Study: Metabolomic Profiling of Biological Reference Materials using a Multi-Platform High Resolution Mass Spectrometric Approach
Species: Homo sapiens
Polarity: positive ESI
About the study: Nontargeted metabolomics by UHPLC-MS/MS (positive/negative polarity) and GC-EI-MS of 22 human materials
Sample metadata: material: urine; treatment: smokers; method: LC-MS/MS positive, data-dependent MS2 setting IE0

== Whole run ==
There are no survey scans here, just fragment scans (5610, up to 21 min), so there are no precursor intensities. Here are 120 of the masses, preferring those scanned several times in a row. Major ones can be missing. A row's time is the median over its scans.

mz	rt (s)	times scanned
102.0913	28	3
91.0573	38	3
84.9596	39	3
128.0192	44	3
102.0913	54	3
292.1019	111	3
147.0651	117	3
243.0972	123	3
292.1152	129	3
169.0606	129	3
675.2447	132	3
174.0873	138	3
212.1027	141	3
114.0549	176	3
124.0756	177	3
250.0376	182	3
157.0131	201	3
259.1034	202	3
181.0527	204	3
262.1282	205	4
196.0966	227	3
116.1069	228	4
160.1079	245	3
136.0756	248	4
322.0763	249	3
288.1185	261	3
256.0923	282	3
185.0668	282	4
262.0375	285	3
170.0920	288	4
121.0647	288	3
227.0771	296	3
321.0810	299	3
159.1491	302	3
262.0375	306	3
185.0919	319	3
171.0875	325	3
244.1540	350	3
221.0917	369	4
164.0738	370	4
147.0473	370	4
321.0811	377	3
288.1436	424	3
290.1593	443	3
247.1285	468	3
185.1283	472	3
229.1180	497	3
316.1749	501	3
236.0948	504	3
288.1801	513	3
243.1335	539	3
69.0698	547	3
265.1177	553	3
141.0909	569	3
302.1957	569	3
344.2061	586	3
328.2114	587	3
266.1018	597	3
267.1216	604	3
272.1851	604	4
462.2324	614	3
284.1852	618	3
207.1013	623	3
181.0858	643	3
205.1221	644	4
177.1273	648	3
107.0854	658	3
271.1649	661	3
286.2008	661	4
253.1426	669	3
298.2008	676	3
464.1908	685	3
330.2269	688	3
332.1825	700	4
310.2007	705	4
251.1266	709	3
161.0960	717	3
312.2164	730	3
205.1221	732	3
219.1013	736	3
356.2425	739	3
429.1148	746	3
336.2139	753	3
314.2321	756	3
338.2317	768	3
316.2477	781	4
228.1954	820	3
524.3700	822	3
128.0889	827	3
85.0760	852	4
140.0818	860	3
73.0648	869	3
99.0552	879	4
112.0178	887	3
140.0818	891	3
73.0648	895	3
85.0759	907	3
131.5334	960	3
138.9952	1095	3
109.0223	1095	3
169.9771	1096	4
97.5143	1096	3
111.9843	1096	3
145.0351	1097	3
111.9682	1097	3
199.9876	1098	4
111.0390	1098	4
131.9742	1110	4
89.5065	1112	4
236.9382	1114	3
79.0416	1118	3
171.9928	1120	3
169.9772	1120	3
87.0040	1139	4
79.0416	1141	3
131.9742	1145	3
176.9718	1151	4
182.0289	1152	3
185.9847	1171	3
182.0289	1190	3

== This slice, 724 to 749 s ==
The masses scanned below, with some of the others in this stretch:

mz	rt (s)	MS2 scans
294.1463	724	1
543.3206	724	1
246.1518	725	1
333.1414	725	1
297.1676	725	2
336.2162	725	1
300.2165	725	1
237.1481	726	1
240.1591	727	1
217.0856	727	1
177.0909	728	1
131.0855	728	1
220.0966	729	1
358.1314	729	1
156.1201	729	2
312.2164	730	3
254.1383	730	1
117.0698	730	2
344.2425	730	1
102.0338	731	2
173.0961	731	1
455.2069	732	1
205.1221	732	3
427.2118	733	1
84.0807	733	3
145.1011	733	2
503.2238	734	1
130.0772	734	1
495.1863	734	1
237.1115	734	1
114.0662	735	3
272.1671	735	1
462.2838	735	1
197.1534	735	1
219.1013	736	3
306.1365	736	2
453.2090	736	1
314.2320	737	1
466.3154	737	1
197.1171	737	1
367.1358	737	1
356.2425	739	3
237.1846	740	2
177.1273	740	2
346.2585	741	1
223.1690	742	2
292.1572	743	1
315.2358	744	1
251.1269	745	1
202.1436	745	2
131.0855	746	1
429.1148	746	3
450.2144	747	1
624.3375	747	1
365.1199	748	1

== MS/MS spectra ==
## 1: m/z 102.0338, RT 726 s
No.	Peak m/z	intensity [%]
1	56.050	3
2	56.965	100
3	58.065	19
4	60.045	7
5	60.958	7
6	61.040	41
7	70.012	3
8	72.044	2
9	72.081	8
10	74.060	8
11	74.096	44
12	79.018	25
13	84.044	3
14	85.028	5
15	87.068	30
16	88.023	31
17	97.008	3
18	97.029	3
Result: No confident match or formula.

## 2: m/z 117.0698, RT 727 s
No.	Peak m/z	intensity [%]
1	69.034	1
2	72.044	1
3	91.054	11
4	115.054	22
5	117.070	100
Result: Composition C9H9+; not identified further.

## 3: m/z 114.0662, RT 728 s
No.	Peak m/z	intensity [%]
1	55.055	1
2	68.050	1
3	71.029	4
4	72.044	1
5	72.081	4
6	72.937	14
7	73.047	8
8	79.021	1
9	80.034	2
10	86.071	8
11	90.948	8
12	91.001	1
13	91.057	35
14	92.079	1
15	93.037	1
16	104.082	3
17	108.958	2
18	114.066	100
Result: Ion formula probably C4H8N3O+. This spectrum alone may not be enough to confirm it.

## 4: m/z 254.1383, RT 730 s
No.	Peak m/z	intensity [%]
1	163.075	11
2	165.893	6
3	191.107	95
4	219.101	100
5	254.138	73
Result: Ion formula probably C13H20NO4+. Confidence 0.78.
Peak formulas, by exact mass:
m/z 163.075 C10H11O2+ (loss of C3H9NO2)
m/z 191.107 C12H15O2+ (loss of CH5NO2)
m/z 219.101 C13H15O3+ (loss of H2O + NH3)
m/z 254.138 C13H20NO4+ (precursor)

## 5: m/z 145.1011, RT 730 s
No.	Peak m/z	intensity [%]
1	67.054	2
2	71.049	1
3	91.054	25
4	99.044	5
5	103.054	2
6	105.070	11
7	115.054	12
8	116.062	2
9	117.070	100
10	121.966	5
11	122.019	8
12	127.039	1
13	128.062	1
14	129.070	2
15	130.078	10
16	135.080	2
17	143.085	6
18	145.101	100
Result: Composition C11H13+; not identified further. Confidence 1.00.
Peak formulas, by exact mass:
m/z 91.054 C7H7+ (loss of C4H6)
m/z 105.070 C8H9+ (loss of C3H4)
m/z 115.054 C9H7+ (loss of C2H6)
m/z 117.070 C9H9+ (loss of C2H4)
m/z 145.101 C11H13+ (precursor)

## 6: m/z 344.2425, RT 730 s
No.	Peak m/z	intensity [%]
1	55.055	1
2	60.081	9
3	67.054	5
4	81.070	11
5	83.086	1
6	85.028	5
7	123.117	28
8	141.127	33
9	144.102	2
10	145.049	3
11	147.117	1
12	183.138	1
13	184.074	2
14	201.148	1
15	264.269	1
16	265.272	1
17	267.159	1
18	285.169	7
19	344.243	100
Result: Composition C18H34NO5+; not identified further. Confidence 0.99.
Peak formulas, by exact mass:
m/z 60.081 C3H10N+
m/z 67.054 C5H7+
m/z 81.070 C6H9+
m/z 85.028 C4H5O2+
m/z 123.117 C9H15+
m/z 141.127 C9H17O+
m/z 144.102 C7H14NO2+
m/z 145.049 C6H9O4+
m/z 285.169 C15H25O5+ (loss of C3H9N)
m/z 344.243 C18H34NO5+ (precursor)

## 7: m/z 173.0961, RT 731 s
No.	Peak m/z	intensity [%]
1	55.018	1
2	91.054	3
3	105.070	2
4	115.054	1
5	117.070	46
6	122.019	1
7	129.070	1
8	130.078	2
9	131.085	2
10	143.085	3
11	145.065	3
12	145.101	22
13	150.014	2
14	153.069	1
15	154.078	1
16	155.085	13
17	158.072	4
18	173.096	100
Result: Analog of 4-Phenyl-3-buten-2-one (CC(=O)C=Cc1ccccc1); mass difference +26.0157, +C2H2. That gives C12H12O ([M+H]+). Probably C2H2 more (two carbons and a double bond); the site is not known. The formula is firmer than the structure.
Peak formulas, by exact mass:
m/z 55.018 C3H3O+
m/z 91.054 C7H7+ (loss of C5H6O)
m/z 105.070 C8H9+ (loss of C4H4O)
m/z 115.054 C9H7+ (loss of C3H6O)
m/z 117.070 C9H9+ (loss of C3H4O)
m/z 129.070 C10H9+ (loss of C2H4O)
m/z 131.085 C10H11+ (loss of C2H2O)
m/z 143.085 C11H11+ (loss of CH2O)
m/z 145.065 C10H9O+ (loss of C2H4)
m/z 145.101 C11H13+ (loss of CO)
m/z 155.085 C12H11+ (loss of H2O)
m/z 173.096 C12H13O+ (precursor)

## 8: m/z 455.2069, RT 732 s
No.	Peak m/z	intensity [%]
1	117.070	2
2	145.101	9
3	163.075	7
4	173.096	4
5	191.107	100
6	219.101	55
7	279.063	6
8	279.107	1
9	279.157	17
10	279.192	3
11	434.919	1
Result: By mass alone: 145.101 C11H13+.

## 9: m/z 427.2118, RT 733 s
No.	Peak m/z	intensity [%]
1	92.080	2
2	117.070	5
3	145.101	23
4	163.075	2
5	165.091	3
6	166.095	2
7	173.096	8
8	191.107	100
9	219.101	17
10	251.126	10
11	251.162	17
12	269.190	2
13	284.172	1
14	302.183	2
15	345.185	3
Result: Ion formula probably C25H31O6+. Confidence 0.65.
Peak formulas, by exact mass:
m/z 117.070 C9H9+
m/z 145.101 C11H13+
m/z 173.096 C12H13O+
m/z 191.107 C12H15O2+
m/z 219.101 C13H15O3+

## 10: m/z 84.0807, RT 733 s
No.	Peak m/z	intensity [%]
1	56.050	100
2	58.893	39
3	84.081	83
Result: Composition C5H10N+; not identified further. A better scan would help confirm this. Confidence 0.98.
Peak formulas, by exact mass:
m/z 56.050 C3H6N+ (loss of C2H4)
m/z 84.081 C5H10N+ (precursor)
Possible structures for C5H11NO [M+H-H2O]+ (probability):
Prolinol, OCC1CCCN1 0.08
piperidin-4-ol, OC1CCNCC1 0.03
something else 0.89

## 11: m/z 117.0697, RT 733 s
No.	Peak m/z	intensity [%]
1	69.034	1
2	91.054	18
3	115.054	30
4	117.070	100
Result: Composition C9H9+; not identified further.

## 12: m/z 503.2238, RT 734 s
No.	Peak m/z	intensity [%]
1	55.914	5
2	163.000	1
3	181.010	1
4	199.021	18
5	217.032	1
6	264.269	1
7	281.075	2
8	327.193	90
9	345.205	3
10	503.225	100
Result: Ion C25H36NaO9+, likely [M+Na]+ of C25H36O9; structure open. Confidence 0.89.
Peak formulas, by exact mass:
m/z 199.021 C6H8NaO6+
m/z 327.193 C19H28NaO3+
m/z 503.225 C25H36NaO9+ (precursor)
Possible structures for C25H36O9 [M+Na]+ (probability):
11-Oxo-androsterone glucuronide, CC12CC(=O)C3C(CCC4CC(OC5OC(C(=O)O)C(O)C(O)C5O)CCC43C)C1CCC2=O 0.22
something else 0.78

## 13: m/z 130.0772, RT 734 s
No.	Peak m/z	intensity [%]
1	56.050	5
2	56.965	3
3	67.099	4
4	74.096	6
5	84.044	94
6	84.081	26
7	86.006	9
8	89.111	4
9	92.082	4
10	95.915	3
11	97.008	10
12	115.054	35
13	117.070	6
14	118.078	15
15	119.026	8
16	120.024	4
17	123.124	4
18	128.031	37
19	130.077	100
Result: By mass alone: 117.070 C9H9+, 115.054 C9H7+.

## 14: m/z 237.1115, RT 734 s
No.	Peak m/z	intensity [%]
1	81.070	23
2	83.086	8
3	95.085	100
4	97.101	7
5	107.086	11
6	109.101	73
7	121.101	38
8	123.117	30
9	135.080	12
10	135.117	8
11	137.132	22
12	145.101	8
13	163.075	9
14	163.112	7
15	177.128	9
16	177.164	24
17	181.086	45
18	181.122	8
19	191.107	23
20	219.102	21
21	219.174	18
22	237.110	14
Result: Composition C13H17O4+; not identified further. This ion alone may not settle the call. Confidence 0.91.
Peak formulas, by exact mass:
m/z 81.070 C6H9+
m/z 83.086 C6H11+
m/z 95.085 C7H11+
m/z 97.101 C7H13+
m/z 107.086 C8H11+
m/z 109.101 C8H13+
m/z 121.101 C9H13+
m/z 123.117 C9H15+
m/z 135.080 C9H11O+
m/z 135.117 C10H15+
m/z 137.132 C10H17+ (loss of C3O4)
m/z 145.101 C11H13+ (loss of C2H4O4)
m/z 163.075 C10H11O2+ (loss of C3H6O2)
m/z 163.112 C11H15O+ (loss of C2H2O3)
m/z 181.086 C10H13O3+ (loss of C3H4O)
m/z 181.122 C11H17O2+ (loss of C2O2)
m/z 191.107 C12H15O2+ (loss of CH2O2)
m/z 219.102 C13H15O3+ (loss of H2O)
m/z 237.110 C13H17O4+ (precursor)

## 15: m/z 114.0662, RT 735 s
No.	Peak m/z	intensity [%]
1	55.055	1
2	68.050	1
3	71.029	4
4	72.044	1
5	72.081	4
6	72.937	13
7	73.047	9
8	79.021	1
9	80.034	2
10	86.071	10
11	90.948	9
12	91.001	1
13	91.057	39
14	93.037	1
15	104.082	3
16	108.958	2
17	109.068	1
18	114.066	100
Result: Ion formula probably C4H8N3O+. This spectrum alone may not be enough to confirm it.

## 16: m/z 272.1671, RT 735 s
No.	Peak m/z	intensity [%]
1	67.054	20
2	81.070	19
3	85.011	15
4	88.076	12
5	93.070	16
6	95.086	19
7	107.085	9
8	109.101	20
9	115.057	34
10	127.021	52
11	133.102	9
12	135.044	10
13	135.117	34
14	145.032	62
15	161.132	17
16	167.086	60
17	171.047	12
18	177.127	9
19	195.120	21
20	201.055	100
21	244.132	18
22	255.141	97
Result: Mass differences fit NH3 to 255.141. By mass alone: 135.117 C10H15+, 109.101 C8H13+, 107.085 C8H11+, 95.086 C7H11+, 93.070 C7H9+, 88.076 C4H10NO+, 81.070 C6H9+, 67.054 C5H7+.

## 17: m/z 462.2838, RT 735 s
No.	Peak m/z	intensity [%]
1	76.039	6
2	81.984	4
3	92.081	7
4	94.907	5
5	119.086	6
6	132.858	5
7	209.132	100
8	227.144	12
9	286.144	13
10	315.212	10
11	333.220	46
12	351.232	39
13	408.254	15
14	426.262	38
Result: Ion C26H40NO6+, likely [M+H]+ of C26H39NO6; structure open. Confidence 0.76. Likely class: Steroids and steroid derivatives.
Peak formulas, by exact mass:
m/z 76.039 C2H6NO2+
m/z 119.086 C9H11+
m/z 209.132 C16H17+
m/z 227.144 C16H19O+
m/z 286.144 C17H20NO3+
m/z 333.220 C24H29O+
m/z 351.232 C24H31O2+
m/z 408.254 C26H34NO3+ (loss of 3 H2O)
Possible structures for C26H39NO6 [M+H]+ (probability):
CC(CCC(=O)NCC(=O)O)C1CCC2C3C(O)CC4=CC(=O)CCC4(C)C3CC(O)C12C (in silico) 0.10
something else 0.90

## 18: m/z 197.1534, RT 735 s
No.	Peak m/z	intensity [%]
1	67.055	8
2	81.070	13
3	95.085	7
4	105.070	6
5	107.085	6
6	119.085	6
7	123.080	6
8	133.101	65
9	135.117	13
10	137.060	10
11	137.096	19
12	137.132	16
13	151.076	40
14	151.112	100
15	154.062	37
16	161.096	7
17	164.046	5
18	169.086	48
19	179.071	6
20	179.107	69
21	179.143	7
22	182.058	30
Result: Composition C12H21O2+; not identified further.

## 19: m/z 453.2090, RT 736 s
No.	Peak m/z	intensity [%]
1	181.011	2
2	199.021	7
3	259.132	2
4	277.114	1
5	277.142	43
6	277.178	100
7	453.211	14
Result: Ion C21H34NaO9+, likely [M+Na]+ of C21H34O9; structure open. Confidence 0.86.
Peak formulas, by exact mass:
m/z 199.021 C6H8NaO6+
m/z 277.178 C15H26NaO3+
m/z 453.211 C21H34NaO9+ (precursor)

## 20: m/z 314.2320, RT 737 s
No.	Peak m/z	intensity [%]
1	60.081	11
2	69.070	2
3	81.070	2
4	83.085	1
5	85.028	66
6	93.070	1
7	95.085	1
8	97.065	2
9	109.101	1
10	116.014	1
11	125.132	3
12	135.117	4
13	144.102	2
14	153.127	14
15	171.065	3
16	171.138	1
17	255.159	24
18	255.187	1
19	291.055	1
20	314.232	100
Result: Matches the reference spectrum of CAR 10:1: C17H32NO4, ion [M]+. Double-bond position and branching are not determined.
Peak formulas, by exact mass:
m/z 60.081 C3H10N+
m/z 85.028 C4H5O2+
m/z 135.117 C10H15+
m/z 153.127 C10H17O+
m/z 255.159 C14H23O4+ (loss of C3H9N)
m/z 314.232 C17H32NO4+ (precursor)

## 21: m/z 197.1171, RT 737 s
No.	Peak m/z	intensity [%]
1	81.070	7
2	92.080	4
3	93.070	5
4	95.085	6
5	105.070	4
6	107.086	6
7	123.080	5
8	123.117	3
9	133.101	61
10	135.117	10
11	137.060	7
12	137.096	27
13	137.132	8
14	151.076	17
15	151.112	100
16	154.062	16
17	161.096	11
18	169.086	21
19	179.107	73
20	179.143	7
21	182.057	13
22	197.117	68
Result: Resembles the [M+H]+ spectrum of 3,4-Dimethyl-5-pentyl-2-furanpropanoic acid (CCCCCc1oc(CCC(=O)O)c(C)c1C, m/z 239.1642); the precursor differs by -C3H6. That gives C11H16O3 ([M+H]+). The link is tentative.
Peak formulas, by exact mass:
m/z 81.070 C6H9+
m/z 93.070 C7H9+
m/z 95.085 C7H11+
m/z 105.070 C8H9+ (loss of C3H8O3)
m/z 107.086 C8H11+ (loss of C3H6O3)
m/z 123.080 C8H11O+ (loss of C3H6O2)
m/z 123.117 C9H15+ (loss of C2H2O3)
m/z 133.101 C10H13+ (loss of CH2O2 + H2O)
m/z 137.096 C9H13O+ (loss of C2H4O2)
m/z 151.076 C9H11O2+ (loss of C2H6O)
m/z 151.112 C10H15O+ (loss of CH2O2)
m/z 161.096 C11H13O+ (loss of 2 H2O)
m/z 179.107 C11H15O2+ (loss of H2O)
m/z 197.117 C11H17O3+ (precursor)

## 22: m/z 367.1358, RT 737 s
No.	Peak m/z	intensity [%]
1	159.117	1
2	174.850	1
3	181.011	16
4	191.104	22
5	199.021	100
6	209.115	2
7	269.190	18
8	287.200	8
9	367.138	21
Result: Ion C16H24NaO8+, likely [M+Na]+ of C16H24O8; structure open. Confidence 0.99. Likely class: Organooxygen compounds.
Peak formulas, by exact mass:
m/z 181.011 C6H6NaO5+
m/z 191.104 C10H16NaO2+
m/z 199.021 C6H8NaO6+
m/z 367.138 C16H24NaO8+ (precursor)

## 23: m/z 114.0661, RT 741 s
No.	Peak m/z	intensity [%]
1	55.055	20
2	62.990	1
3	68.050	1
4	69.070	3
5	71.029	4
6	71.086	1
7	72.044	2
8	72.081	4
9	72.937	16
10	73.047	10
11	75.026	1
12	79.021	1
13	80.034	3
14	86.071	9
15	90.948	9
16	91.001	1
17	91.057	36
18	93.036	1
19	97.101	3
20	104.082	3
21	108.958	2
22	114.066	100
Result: Ion formula probably C4H8N3O+. This spectrum alone may not be enough to confirm it.

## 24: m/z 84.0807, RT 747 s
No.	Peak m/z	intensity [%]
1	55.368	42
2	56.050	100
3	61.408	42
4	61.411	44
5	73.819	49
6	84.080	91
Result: Composition C5H10N+; not identified further. A better scan would help confirm this.

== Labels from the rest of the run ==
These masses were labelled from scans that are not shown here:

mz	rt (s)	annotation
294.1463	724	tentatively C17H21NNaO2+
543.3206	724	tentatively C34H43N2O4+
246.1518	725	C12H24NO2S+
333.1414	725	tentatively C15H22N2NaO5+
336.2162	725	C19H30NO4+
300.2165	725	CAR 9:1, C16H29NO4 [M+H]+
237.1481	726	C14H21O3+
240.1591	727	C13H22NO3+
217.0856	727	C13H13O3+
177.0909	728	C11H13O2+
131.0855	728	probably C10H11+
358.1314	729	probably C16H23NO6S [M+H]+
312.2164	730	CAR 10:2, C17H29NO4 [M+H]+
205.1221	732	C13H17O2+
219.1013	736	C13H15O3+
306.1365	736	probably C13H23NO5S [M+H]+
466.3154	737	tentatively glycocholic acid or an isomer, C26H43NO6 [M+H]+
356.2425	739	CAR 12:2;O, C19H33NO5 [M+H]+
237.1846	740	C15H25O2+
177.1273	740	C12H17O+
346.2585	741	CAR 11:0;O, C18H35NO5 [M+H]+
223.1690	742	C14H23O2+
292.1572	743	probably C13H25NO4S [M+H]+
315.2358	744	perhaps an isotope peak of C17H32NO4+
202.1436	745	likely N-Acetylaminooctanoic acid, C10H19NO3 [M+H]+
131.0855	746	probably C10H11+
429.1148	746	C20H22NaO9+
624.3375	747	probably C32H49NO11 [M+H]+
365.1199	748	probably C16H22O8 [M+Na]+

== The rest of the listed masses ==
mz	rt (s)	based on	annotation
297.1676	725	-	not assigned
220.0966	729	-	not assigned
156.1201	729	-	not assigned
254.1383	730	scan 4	tentatively C13H20NO4+
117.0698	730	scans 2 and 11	probably C9H9+
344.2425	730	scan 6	C18H34NO5+
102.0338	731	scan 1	not assigned
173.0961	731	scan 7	probably C12H12O [M+H]+
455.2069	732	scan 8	not assigned
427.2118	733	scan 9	tentatively C25H31O6+
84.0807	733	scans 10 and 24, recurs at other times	probably C5H10N+ (perhaps background, or a peak's tail)
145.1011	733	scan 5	C11H13+
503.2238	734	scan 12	probably C25H36O9 [M+Na]+
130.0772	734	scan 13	not assigned
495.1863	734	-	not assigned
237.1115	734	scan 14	probably C13H17O4+
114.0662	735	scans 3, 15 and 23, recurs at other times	tentatively C4H8N3O+ (perhaps background, or a peak's tail)
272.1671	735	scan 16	not assigned
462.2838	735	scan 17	probably C26H39NO6 [M+H]+
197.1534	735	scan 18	probably C12H21O2+
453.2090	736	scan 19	probably C21H34O9 [M+Na]+
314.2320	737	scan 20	putatively CAR 10:1, C17H32NO4 [M]+
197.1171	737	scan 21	probably C11H16O3 [M+H]+
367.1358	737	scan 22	probably C16H24O8 [M+Na]+
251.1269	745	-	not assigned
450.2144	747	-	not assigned